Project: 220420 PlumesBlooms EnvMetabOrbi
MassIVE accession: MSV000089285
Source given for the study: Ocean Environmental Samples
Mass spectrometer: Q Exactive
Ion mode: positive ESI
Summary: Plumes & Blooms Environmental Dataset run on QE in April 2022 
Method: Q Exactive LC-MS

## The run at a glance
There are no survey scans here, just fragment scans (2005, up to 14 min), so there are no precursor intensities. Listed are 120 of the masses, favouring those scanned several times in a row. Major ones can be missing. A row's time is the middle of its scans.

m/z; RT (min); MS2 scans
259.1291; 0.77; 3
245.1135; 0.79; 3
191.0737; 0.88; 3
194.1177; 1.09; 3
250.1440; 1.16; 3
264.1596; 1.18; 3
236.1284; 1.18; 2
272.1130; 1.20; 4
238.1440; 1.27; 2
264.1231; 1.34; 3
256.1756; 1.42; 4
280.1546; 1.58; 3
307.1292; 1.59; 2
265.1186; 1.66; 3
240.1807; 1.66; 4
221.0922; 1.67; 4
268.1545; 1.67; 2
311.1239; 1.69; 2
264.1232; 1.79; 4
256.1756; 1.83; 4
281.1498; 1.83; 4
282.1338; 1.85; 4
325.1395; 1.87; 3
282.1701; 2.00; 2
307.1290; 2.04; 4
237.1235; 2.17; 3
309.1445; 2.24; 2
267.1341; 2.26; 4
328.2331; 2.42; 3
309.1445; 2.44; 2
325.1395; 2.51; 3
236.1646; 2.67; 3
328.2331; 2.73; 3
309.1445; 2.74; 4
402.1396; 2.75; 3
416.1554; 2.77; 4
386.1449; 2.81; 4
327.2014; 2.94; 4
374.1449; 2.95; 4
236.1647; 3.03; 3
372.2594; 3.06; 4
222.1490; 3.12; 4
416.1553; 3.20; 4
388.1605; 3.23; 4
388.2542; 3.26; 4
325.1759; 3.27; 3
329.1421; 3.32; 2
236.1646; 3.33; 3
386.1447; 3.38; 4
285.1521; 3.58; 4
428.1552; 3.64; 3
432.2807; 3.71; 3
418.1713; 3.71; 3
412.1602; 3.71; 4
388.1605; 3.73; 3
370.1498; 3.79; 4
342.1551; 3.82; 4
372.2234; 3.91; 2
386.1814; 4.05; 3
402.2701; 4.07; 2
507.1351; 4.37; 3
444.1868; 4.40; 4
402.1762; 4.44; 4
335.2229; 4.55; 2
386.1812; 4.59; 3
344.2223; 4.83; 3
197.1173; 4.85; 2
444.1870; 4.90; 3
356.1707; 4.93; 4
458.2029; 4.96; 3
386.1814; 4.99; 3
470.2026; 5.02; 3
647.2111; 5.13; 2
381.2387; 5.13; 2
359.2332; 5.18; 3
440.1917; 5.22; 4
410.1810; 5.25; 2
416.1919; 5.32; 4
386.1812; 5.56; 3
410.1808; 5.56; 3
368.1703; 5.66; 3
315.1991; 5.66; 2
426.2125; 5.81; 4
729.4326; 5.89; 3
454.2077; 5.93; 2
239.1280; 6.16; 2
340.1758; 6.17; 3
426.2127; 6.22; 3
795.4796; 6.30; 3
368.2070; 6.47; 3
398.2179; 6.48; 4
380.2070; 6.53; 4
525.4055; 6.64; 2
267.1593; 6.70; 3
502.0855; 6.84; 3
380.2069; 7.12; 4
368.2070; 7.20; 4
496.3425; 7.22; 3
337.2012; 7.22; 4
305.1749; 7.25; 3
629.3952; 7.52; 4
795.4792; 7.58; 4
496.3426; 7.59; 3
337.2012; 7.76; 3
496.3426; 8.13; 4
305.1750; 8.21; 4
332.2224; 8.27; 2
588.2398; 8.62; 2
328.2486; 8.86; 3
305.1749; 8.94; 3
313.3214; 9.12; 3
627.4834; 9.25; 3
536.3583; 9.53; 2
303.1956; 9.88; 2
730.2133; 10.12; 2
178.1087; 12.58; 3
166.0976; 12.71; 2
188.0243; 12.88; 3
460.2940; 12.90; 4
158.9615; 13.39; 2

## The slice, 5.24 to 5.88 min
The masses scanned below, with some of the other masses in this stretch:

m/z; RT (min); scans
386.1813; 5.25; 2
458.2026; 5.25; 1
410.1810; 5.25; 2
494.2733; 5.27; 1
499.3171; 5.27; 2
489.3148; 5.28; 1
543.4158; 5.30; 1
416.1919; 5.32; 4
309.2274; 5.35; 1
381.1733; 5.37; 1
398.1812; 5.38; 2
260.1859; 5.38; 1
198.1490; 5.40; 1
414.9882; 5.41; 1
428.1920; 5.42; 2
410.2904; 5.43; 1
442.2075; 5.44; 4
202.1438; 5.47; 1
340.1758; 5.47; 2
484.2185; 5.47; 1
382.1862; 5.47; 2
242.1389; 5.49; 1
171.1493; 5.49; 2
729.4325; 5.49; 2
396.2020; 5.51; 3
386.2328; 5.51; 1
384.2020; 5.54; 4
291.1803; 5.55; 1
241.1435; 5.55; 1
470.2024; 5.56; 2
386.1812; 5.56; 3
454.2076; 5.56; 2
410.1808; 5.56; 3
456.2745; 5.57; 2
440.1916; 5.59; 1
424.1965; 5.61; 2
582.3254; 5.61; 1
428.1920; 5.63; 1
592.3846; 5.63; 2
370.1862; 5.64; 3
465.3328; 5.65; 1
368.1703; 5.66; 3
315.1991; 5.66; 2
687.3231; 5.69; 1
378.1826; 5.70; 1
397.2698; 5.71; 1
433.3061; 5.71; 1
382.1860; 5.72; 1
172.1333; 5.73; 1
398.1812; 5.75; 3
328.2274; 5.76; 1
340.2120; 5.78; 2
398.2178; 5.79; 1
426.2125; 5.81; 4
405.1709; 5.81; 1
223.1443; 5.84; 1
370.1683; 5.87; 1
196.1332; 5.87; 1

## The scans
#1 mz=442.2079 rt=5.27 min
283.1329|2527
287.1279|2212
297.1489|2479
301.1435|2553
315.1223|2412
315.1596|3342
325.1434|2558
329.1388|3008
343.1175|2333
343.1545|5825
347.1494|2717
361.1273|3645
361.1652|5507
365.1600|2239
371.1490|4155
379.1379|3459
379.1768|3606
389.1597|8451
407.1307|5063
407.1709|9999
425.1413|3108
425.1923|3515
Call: Likely formula C21H28O9 ([M+NH4]+, ion C21H32NO9+).
Peak assignments: 407.1709 = C21H27O8+ (loss of H2O + NH3) | 389.1597 = C21H25O7+ (loss of 2 H2O + NH3) | 371.1490 = C21H23O6+ | 365.1600 = C19H25O7+ (loss of C2H7NO2) | 361.1652 = C20H25O6+ | 347.1494 = C19H23O6+ | 343.1545 = C20H23O5+ | 343.1175 = C19H19O6+ | 329.1388 = C19H21O5+ | 325.1434 = C20H21O4+ | 315.1596 = C19H23O4+ | 315.1223 = C18H19O5+ | 301.1435 = C18H21O4+ | 297.1489 = C19H21O3+ | 283.1329 = C18H19O3+

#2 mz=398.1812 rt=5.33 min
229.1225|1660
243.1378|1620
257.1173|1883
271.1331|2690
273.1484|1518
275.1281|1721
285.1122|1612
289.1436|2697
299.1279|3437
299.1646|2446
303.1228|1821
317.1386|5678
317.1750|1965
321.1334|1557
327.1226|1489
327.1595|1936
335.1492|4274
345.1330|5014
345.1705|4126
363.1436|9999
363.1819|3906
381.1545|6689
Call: Likely formula C19H24O8 ([M+NH4]+, ion C19H28NO8+).
Peak assignments: 381.1545 = C19H25O8+ (loss of NH3) | 363.1436 = C19H23O7+ (loss of H2O + NH3) | 345.1330 = C19H21O6+ (loss of 2 H2O + NH3) | 335.1492 = C18H23O6+ (loss of CH5NO2) | 327.1226 = C19H19O5+ | 321.1334 = C17H21O6+ (loss of C2H7NO2) | 317.1386 = C18H21O5+ | 303.1228 = C17H19O5+ | 299.1279 = C18H19O4+ | 289.1436 = C17H21O4+ | 285.1122 = C17H17O4+ | 275.1281 = C16H19O4+ | 273.1484 = C17H21O3+ | 271.1331 = C17H19O3+ | 257.1173 = C16H17O3+ | 243.1378 = C16H19O2+ | 229.1225 = C15H17O2+

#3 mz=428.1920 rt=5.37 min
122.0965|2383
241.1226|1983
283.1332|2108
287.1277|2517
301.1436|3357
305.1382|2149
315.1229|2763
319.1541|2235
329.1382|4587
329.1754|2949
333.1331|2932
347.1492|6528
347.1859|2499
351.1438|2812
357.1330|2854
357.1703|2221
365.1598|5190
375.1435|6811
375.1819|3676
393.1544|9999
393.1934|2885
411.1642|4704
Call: Ion formula C20H30NO9+; adduct and structure open.
Peak assignments: 411.1642 = C20H27O9+ (loss of NH3) | 393.1544 = C20H25O8+ (loss of H2O + NH3) | 375.1435 = C20H23O7+ (loss of 2 H2O + NH3) | 365.1598 = C19H25O7+ (loss of CH5NO2) | 357.1330 = C20H21O6+ | 351.1438 = C18H23O7+ (loss of C2H7NO2) | 347.1492 = C19H23O6+ | 333.1331 = C18H21O6+ | 329.1382 = C19H21O5+ | 319.1541 = C18H23O5+ | 315.1229 = C18H19O5+ | 305.1382 = C17H21O5+ | 301.1436 = C18H21O4+ | 287.1277 = C17H19O4+ | 283.1332 = C18H19O3+

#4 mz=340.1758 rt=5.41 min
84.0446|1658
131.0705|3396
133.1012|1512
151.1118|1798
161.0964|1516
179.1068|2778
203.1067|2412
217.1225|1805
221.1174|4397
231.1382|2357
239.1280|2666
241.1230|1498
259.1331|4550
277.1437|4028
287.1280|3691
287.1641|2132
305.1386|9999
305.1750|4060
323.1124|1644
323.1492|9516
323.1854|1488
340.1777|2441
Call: Ion formula C17H26NO6+; adduct and structure open.
Peak assignments: 340.1777 = C17H26NO6+ (precursor) | 323.1492 = C17H23O6+ (loss of NH3) | 305.1386 = C17H21O5+ (loss of H2O + NH3) | 287.1280 = C17H19O4+ (loss of 2 H2O + NH3) | 277.1437 = C16H21O4+ (loss of CH5NO2) | 259.1331 = C16H19O3+ | 241.1230 = C16H17O2+ | 239.1280 = C13H19O4+ | 231.1382 = C15H19O2+ | 221.1174 = C13H17O3+ | 217.1225 = C14H17O2+ | 203.1067 = C13H15O2+ | 179.1068 = C11H15O2+ | 161.0964 = C11H13O+ | 151.1118 = C10H15O+ | 133.1012 = C10H13+ | 131.0705 = C6H11O3+ | 84.0446 = C4H6NO+

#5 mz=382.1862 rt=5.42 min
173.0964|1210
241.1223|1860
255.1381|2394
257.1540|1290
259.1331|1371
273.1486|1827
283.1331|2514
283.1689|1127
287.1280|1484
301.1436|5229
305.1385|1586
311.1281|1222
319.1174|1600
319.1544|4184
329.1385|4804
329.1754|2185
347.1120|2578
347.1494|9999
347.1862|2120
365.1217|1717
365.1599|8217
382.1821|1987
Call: Likely formula C19H24O7 ([M+NH4]+, ion C19H28NO7+).
Peak assignments: 382.1821 = C19H28NO7+ (precursor) | 365.1599 = C19H25O7+ (loss of NH3) | 347.1494 = C19H23O6+ (loss of H2O + NH3) | 329.1385 = C19H21O5+ (loss of 2 H2O + NH3) | 319.1544 = C18H23O5+ (loss of CH5NO2) | 319.1174 = C17H19O6+ | 311.1281 = C19H19O4+ | 305.1385 = C17H21O5+ (loss of C2H7NO2) | 301.1436 = C18H21O4+ | 287.1280 = C17H19O4+ | 283.1331 = C18H19O3+ | 273.1486 = C17H21O3+ | 259.1331 = C16H19O3+ | 257.1540 = C17H21O2+ | 255.1381 = C17H19O2+ | 241.1223 = C16H17O2+ | 173.0964 = C12H13O+

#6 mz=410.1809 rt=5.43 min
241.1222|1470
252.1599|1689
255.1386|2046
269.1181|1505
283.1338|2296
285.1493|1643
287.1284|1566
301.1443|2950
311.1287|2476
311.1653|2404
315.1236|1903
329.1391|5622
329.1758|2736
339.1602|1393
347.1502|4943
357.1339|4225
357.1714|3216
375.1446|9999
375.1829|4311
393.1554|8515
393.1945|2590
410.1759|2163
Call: Ion formula C20H28NO8+; adduct and structure open.
Peak assignments: 393.1554 = C20H25O8+ (loss of NH3) | 375.1446 = C20H23O7+ (loss of H2O + NH3) | 357.1339 = C20H21O6+ (loss of 2 H2O + NH3) | 347.1502 = C19H23O6+ (loss of CH5NO2) | 329.1391 = C19H21O5+ | 315.1236 = C18H19O5+ | 311.1287 = C19H19O4+ | 301.1443 = C18H21O4+ | 287.1284 = C17H19O4+ | 285.1493 = C18H21O3+ | 283.1338 = C18H19O3+ | 269.1181 = C17H17O3+ | 255.1386 = C17H19O2+ | 252.1599 = C14H22NO3+ | 241.1222 = C16H17O2+

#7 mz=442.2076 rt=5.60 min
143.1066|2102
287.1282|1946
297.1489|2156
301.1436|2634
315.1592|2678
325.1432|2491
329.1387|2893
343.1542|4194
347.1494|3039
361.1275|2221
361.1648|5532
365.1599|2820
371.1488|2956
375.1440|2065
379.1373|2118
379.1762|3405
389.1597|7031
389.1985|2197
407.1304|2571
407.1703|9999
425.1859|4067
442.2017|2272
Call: Likely formula C21H28O9 ([M+NH4]+, ion C21H32NO9+).
Peak assignments: 407.1703 = C21H27O8+ (loss of H2O + NH3) | 389.1597 = C21H25O7+ (loss of 2 H2O + NH3) | 379.1762 = C20H27O7+ (loss of CH5NO2) | 375.1440 = C20H23O7+ | 371.1488 = C21H23O6+ | 365.1599 = C19H25O7+ (loss of C2H7NO2) | 361.1648 = C20H25O6+ | 361.1275 = C19H21O7+ | 347.1494 = C19H23O6+ | 343.1542 = C20H23O5+ | 329.1387 = C19H21O5+ | 325.1432 = C20H21O4+ | 315.1592 = C19H23O4+ | 301.1436 = C18H21O4+ | 297.1489 = C19H21O3+ | 143.1066 = C8H15O2+

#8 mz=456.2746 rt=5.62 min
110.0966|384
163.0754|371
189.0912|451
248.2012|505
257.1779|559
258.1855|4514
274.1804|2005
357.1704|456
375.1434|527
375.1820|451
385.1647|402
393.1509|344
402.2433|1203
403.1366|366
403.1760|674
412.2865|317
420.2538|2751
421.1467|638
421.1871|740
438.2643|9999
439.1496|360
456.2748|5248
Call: Ion formula C27H38NO5+; adduct and structure open.
Peak assignments: 456.2748 = C27H38NO5+ (precursor) | 438.2643 = C27H36NO4+ (loss of H2O) | 420.2538 = C27H34NO3+ (loss of 2 H2O) | 402.2433 = C27H32NO2+ (loss of 3 H2O) | 357.1704 = C21H25O5+ (loss of C6H13N) | 274.1804 = C17H24NO2+ | 258.1855 = C17H24NO+ | 248.2012 = C16H26NO+ | 189.0912 = C12H13O2+

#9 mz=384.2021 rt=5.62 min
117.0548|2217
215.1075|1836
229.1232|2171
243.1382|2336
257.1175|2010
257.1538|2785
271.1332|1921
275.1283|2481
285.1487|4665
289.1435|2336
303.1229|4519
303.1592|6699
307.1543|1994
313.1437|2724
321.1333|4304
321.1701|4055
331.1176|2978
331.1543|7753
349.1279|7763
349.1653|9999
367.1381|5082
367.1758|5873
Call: Likely formula C19H26O7 ([M+NH4]+, ion C19H30NO7+).
Peak assignments: 367.1758 = C19H27O7+ (loss of NH3) | 349.1653 = C19H25O6+ (loss of H2O + NH3) | 331.1543 = C19H23O5+ (loss of 2 H2O + NH3) | 321.1701 = C18H25O5+ (loss of CH5NO2) | 321.1333 = C17H21O6+ | 313.1437 = C19H21O4+ | 307.1543 = C17H23O5+ (loss of C2H7NO2) | 303.1592 = C18H23O4+ | 303.1229 = C17H19O5+ | 289.1435 = C17H21O4+ | 285.1487 = C18H21O3+ | 275.1283 = C16H19O4+ | 271.1332 = C17H19O3+ | 257.1538 = C17H21O2+ | 257.1175 = C16H17O3+ | 243.1382 = C16H19O2+ | 117.0548 = C5H9O3+

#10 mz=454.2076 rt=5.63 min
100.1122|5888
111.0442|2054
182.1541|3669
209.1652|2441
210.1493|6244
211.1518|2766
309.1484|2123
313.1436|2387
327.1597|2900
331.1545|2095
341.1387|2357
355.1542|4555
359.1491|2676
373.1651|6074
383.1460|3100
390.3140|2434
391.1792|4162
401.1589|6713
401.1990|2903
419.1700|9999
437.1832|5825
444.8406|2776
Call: Ion formula C22H32NO9+; adduct and structure open.
Peak assignments: 419.1700 = C22H27O8+ (loss of H2O + NH3) | 401.1589 = C22H25O7+ (loss of 2 H2O + NH3) | 373.1651 = C21H25O6+ | 359.1491 = C20H23O6+ | 355.1542 = C21H23O5+ | 341.1387 = C20H21O5+ | 331.1545 = C19H23O5+ | 327.1597 = C20H23O4+ | 313.1436 = C19H21O4+ | 309.1484 = C20H21O3+ | 210.1493 = C12H20NO2+ | 182.1541 = C11H20NO+ | 111.0442 = C6H7O2+

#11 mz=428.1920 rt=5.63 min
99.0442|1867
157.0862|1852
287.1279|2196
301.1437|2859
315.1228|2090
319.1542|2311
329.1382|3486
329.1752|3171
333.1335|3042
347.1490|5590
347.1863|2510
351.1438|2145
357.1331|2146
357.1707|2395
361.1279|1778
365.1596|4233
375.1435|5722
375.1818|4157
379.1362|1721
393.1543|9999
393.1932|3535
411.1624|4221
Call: Likely formula C20H26O9 ([M+NH4]+, ion C20H30NO9+).
Peak assignments: 393.1543 = C20H25O8+ (loss of H2O + NH3) | 375.1435 = C20H23O7+ (loss of 2 H2O + NH3) | 365.1596 = C19H25O7+ (loss of CH5NO2) | 361.1279 = C19H21O7+ | 357.1331 = C20H21O6+ | 351.1438 = C18H23O7+ (loss of C2H7NO2) | 347.1490 = C19H23O6+ | 333.1335 = C18H21O6+ | 329.1382 = C19H21O5+ | 319.1542 = C18H23O5+ | 315.1228 = C18H19O5+ | 301.1437 = C18H21O4+ | 287.1279 = C17H19O4+ | 157.0862 = C8H13O3+ | 99.0442 = C5H7O2+

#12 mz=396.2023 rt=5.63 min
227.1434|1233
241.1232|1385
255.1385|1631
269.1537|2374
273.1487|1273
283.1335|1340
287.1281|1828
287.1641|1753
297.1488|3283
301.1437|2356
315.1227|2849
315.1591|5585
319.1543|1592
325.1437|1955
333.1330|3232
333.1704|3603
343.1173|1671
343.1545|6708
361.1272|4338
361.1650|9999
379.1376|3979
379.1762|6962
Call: Likely formula C20H26O7 ([M+NH4]+, ion C20H30NO7+).
Peak assignments: 379.1762 = C20H27O7+ (loss of NH3) | 361.1650 = C20H25O6+ (loss of H2O + NH3) | 343.1545 = C20H23O5+ (loss of 2 H2O + NH3) | 333.1704 = C19H25O5+ (loss of CH5NO2) | 333.1330 = C18H21O6+ | 325.1437 = C20H21O4+ | 319.1543 = C18H23O5+ (loss of C2H7NO2) | 315.1591 = C19H23O4+ | 315.1227 = C18H19O5+ | 301.1437 = C18H21O4+ | 297.1488 = C19H21O3+ | 287.1641 = C18H23O3+ | 287.1281 = C17H19O4+ | 283.1335 = C18H19O3+ | 273.1487 = C17H21O3+ | 269.1537 = C18H21O2+ | 255.1385 = C17H19O2+ | 227.1434 = C16H19O+

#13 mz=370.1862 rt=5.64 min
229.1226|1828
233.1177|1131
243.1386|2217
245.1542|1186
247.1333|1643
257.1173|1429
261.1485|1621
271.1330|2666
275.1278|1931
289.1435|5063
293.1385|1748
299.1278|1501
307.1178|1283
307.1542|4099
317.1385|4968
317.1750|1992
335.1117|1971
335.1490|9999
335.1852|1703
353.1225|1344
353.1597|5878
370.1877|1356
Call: Likely formula C18H24O7 ([M+NH4]+, ion C18H28NO7+).
Peak assignments: 370.1877 = C18H28NO7+ (precursor) | 353.1597 = C18H25O7+ (loss of NH3) | 335.1490 = C18H23O6+ (loss of H2O + NH3) | 317.1385 = C18H21O5+ (loss of 2 H2O + NH3) | 307.1542 = C17H23O5+ (loss of CH5NO2) | 307.1178 = C16H19O6+ | 299.1278 = C18H19O4+ | 293.1385 = C16H21O5+ (loss of C2H7NO2) | 289.1435 = C17H21O4+ | 275.1278 = C16H19O4+ | 271.1330 = C17H19O3+ | 261.1485 = C16H21O3+ | 257.1173 = C16H17O3+ | 247.1333 = C15H19O3+ | 245.1542 = C16H21O2+ | 243.1386 = C16H19O2+ | 233.1177 = C14H17O3+ | 229.1226 = C15H17O2+

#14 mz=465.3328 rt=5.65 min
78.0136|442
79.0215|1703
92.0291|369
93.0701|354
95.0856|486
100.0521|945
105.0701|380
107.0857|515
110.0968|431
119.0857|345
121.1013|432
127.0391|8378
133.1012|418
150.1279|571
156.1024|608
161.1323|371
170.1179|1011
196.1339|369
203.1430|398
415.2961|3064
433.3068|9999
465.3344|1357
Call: Mass differences fit CH4O to 433.3068. Small ions: 170.1179 C9H16NO2+, 156.1024 C8H14NO2+, 150.1279 C10H16N+, 127.0391 C6H7O3+, 107.0857 C8H11+. No formula scored well. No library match.

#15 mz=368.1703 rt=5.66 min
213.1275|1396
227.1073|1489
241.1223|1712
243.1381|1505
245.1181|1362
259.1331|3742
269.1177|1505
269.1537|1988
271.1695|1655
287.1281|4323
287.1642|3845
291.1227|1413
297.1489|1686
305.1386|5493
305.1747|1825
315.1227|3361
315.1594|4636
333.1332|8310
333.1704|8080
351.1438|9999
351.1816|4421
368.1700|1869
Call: Likely formula C18H22O7 ([M+NH4]+, ion C18H26NO7+).
Peak assignments: 368.1700 = C18H26NO7+ (precursor) | 351.1438 = C18H23O7+ (loss of NH3) | 333.1332 = C18H21O6+ (loss of H2O + NH3) | 315.1227 = C18H19O5+ (loss of 2 H2O + NH3) | 305.1386 = C17H21O5+ (loss of CH5NO2) | 291.1227 = C16H19O5+ (loss of C2H7NO2) | 287.1281 = C17H19O4+ | 269.1177 = C17H17O3+ | 259.1331 = C16H19O3+ | 245.1181 = C15H17O3+ | 243.1381 = C16H19O2+ | 241.1223 = C16H17O2+ | 227.1073 = C15H15O2+ | 213.1275 = C15H17O+

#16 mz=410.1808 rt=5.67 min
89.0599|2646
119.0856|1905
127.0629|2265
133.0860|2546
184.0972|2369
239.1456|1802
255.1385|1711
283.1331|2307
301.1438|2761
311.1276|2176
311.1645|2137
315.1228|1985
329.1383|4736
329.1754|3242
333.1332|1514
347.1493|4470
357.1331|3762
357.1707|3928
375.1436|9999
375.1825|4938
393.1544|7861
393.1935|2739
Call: Ion formula C20H28NO8+; adduct and structure open.
Peak assignments: 393.1544 = C20H25O8+ (loss of NH3) | 375.1436 = C20H23O7+ (loss of H2O + NH3) | 357.1331 = C20H21O6+ (loss of 2 H2O + NH3) | 347.1493 = C19H23O6+ (loss of CH5NO2) | 333.1332 = C18H21O6+ (loss of C2H7NO2) | 329.1383 = C19H21O5+ | 315.1228 = C18H19O5+ | 311.1276 = C19H19O4+ | 301.1438 = C18H21O4+ | 283.1331 = C18H19O3+ | 255.1385 = C17H19O2+ | 184.0972 = C9H14NO3+ | 133.0860 = C6H13O3+ | 119.0856 = C9H11+ | 89.0599 = C4H9O2+

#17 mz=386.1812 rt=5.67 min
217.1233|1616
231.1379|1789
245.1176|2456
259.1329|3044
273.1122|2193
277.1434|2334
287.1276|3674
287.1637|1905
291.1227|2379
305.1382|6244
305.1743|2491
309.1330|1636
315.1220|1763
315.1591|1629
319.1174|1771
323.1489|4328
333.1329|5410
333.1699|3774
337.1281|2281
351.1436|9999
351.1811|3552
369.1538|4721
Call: Likely formula C18H24O8 ([M+NH4]+, ion C18H28NO8+).
Peak assignments: 369.1538 = C18H25O8+ (loss of NH3) | 351.1436 = C18H23O7+ (loss of H2O + NH3) | 337.1281 = C17H21O7+ | 333.1329 = C18H21O6+ (loss of 2 H2O + NH3) | 323.1489 = C17H23O6+ (loss of CH5NO2) | 319.1174 = C17H19O6+ | 309.1330 = C16H21O6+ (loss of C2H7NO2) | 305.1382 = C17H21O5+ | 291.1227 = C16H19O5+ | 287.1276 = C17H19O4+ | 277.1434 = C16H21O4+ | 273.1122 = C16H17O4+ | 259.1329 = C16H19O3+ | 245.1176 = C15H17O3+ | 231.1379 = C15H19O2+ | 217.1233 = C14H17O2+

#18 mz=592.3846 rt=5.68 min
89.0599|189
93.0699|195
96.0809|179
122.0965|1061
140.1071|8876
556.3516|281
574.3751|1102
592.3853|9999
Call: Ion formula C33H54NO8+; adduct and structure open.
Peak assignments: 592.3853 = C33H54NO8+ (precursor) | 574.3751 = C33H52NO7+ (loss of H2O) | 140.1071 = C8H14NO+ | 122.0965 = C8H12N+

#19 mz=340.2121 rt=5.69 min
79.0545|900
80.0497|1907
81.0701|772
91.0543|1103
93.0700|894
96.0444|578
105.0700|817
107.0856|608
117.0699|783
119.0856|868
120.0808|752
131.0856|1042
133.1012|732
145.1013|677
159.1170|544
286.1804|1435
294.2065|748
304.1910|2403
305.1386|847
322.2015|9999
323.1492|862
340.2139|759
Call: Ion formula C18H30NO5+; adduct and structure open.
Peak assignments: 340.2139 = C18H30NO5+ (precursor) | 322.2015 = C18H28NO4+ (loss of H2O) | 304.1910 = C18H26NO3+ (loss of 2 H2O) | 294.2065 = C17H28NO3+ (loss of CH2O2) | 286.1804 = C18H24NO2+ (loss of 3 H2O) | 159.1170 = C12H15+ | 145.1013 = C11H13+ | 133.1012 = C10H13+ | 131.0856 = C10H11+ | 120.0808 = C8H10N+ | 119.0856 = C9H11+ | 117.0699 = C9H9+ | 107.0856 = C8H11+ | 105.0700 = C8H9+ | 96.0444 = C5H6NO+ | 93.0700 = C7H9+ | 91.0543 = C7H7+ | 81.0701 = C6H9+ | 80.0497 = C5H6N+ | 79.0545 = C6H7+

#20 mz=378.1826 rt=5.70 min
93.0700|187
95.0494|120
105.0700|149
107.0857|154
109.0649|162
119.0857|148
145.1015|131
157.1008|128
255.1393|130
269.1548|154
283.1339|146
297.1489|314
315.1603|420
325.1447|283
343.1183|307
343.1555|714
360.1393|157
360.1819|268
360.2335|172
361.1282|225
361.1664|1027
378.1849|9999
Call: Small ions: 145.1015 C11H13+, 119.0857 C9H11+, 109.0649 C7H9O+, 107.0857 C8H11+, 105.0700 C8H9+, 95.0494 C6H7O+, 93.0700 C7H9+. No formula scored well. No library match.

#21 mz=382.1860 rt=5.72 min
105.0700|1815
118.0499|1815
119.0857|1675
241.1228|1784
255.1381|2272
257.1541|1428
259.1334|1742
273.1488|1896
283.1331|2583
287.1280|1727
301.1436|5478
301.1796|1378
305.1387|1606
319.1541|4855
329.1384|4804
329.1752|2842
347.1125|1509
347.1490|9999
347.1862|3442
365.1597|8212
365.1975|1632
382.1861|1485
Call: Ion formula C19H28NO7+; adduct and structure open.
Peak assignments: 382.1861 = C19H28NO7+ (precursor) | 365.1597 = C19H25O7+ (loss of NH3) | 347.1490 = C19H23O6+ (loss of H2O + NH3) | 329.1384 = C19H21O5+ (loss of 2 H2O + NH3) | 319.1541 = C18H23O5+ (loss of CH5NO2) | 305.1387 = C17H21O5+ (loss of C2H7NO2) | 301.1436 = C18H21O4+ | 287.1280 = C17H19O4+ | 283.1331 = C18H19O3+ | 273.1488 = C17H21O3+ | 259.1334 = C16H19O3+ | 257.1541 = C17H21O2+ | 255.1381 = C17H19O2+ | 241.1228 = C16H17O2+ | 119.0857 = C9H11+ | 105.0700 = C8H9+

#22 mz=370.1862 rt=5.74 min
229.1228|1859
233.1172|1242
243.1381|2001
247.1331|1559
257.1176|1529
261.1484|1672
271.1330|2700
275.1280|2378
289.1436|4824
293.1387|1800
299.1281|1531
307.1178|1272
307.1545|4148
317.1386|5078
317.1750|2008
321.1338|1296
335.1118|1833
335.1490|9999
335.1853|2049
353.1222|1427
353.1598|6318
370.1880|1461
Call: Likely formula C18H24O7 ([M+NH4]+, ion C18H28NO7+).
Peak assignments: 370.1880 = C18H28NO7+ (precursor) | 353.1598 = C18H25O7+ (loss of NH3) | 335.1490 = C18H23O6+ (loss of H2O + NH3) | 321.1338 = C17H21O6+ | 317.1386 = C18H21O5+ (loss of 2 H2O + NH3) | 307.1545 = C17H23O5+ (loss of CH5NO2) | 307.1178 = C16H19O6+ | 299.1281 = C18H19O4+ | 293.1387 = C16H21O5+ (loss of C2H7NO2) | 289.1436 = C17H21O4+ | 275.1280 = C16H19O4+ | 271.1330 = C17H19O3+ | 261.1484 = C16H21O3+ | 257.1176 = C16H17O3+ | 247.1331 = C15H19O3+ | 243.1381 = C16H19O2+ | 233.1172 = C14H17O3+ | 229.1228 = C15H17O2+

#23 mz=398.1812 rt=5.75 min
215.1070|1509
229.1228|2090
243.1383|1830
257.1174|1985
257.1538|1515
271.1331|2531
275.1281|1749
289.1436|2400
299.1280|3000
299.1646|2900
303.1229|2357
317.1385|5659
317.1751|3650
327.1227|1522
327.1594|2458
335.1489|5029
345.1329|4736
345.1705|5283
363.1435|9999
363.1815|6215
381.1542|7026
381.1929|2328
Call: Likely formula C19H24O8 ([M+NH4]+, ion C19H28NO8+).
Peak assignments: 381.1542 = C19H25O8+ (loss of NH3) | 363.1435 = C19H23O7+ (loss of H2O + NH3) | 345.1329 = C19H21O6+ (loss of 2 H2O + NH3) | 335.1489 = C18H23O6+ (loss of CH5NO2) | 327.1227 = C19H19O5+ | 317.1385 = C18H21O5+ | 303.1229 = C17H19O5+ | 299.1280 = C18H19O4+ | 289.1436 = C17H21O4+ | 275.1281 = C16H19O4+ | 271.1331 = C17H19O3+ | 257.1538 = C17H21O2+ | 257.1174 = C16H17O3+ | 243.1383 = C16H19O2+ | 229.1228 = C15H17O2+ | 215.1070 = C14H15O2+

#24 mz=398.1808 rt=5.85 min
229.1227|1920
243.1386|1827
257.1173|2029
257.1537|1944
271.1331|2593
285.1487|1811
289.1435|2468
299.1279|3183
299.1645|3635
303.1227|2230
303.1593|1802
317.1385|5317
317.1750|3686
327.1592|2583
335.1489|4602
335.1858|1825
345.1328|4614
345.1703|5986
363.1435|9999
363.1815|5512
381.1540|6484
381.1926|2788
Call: Likely formula C19H24O8 ([M+NH4]+, ion C19H28NO8+).
Peak assignments: 381.1540 = C19H25O8+ (loss of NH3) | 363.1435 = C19H23O7+ (loss of H2O + NH3) | 345.1328 = C19H21O6+ (loss of 2 H2O + NH3) | 335.1489 = C18H23O6+ (loss of CH5NO2) | 317.1385 = C18H21O5+ | 303.1593 = C18H23O4+ (loss of CH5NO4) | 303.1227 = C17H19O5+ | 299.1279 = C18H19O4+ | 289.1435 = C17H21O4+ | 285.1487 = C18H21O3+ | 271.1331 = C17H19O3+ | 257.1537 = C17H21O2+ | 257.1173 = C16H17O3+ | 243.1386 = C16H19O2+ | 229.1227 = C15H17O2+

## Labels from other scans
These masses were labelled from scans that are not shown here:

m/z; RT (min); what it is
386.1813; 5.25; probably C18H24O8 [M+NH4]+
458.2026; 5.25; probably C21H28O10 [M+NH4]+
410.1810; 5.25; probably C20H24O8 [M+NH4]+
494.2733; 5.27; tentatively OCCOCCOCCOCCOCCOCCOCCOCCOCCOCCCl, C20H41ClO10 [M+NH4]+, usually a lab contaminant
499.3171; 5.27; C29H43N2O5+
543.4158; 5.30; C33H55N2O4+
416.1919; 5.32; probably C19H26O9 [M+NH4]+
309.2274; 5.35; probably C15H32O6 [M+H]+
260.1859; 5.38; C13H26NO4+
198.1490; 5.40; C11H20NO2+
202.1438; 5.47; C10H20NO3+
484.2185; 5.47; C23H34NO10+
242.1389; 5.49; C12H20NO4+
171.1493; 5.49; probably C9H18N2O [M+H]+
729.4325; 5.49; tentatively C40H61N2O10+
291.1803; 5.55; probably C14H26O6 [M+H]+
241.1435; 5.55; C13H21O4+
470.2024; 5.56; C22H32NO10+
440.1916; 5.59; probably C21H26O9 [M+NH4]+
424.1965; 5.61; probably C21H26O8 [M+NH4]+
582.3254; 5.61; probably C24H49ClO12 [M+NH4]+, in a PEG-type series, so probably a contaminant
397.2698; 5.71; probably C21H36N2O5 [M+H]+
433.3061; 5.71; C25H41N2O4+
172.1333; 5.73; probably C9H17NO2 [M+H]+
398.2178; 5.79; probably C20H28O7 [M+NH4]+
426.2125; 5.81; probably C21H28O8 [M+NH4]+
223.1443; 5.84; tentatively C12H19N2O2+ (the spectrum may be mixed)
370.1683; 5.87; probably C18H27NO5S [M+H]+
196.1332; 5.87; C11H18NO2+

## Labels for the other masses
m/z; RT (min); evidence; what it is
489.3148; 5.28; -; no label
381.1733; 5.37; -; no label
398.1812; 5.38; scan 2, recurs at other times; probably C19H24O8 [M+NH4]+ (perhaps background, or a peak's tail)
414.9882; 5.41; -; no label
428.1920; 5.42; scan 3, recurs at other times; C20H30NO9+ (perhaps background, or a peak's tail)
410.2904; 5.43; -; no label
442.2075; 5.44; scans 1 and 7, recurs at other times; probably C21H28O9 [M+NH4]+ (perhaps background, or a peak's tail)
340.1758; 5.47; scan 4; C17H26NO6+
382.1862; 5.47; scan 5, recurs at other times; probably C19H24O7 [M+NH4]+ (perhaps background, or a peak's tail)
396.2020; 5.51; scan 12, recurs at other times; probably C20H26O7 [M+NH4]+ (perhaps background, or a peak's tail)
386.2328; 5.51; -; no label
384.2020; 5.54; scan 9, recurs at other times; probably C19H26O7 [M+NH4]+ (perhaps background, or a peak's tail)
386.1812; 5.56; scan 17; probably C18H24O8 [M+NH4]+
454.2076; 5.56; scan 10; C22H32NO9+
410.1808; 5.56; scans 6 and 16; C20H28NO8+
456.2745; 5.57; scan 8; C27H38NO5+
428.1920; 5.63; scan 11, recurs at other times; probably C20H26O9 [M+NH4]+ (perhaps background, or a peak's tail)
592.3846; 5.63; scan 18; C33H54NO8+
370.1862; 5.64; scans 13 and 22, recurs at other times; probably C18H24O7 [M+NH4]+ (perhaps background, or a peak's tail)
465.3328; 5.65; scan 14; no label
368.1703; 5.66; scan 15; probably C18H22O7 [M+NH4]+
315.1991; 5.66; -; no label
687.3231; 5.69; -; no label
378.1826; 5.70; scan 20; no label
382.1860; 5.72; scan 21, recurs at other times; C19H28NO7+ (perhaps background, or a peak's tail)
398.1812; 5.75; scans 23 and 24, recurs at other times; probably C19H24O8 [M+NH4]+ (perhaps background, or a peak's tail)
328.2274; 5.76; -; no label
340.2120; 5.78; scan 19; C18H30NO5+
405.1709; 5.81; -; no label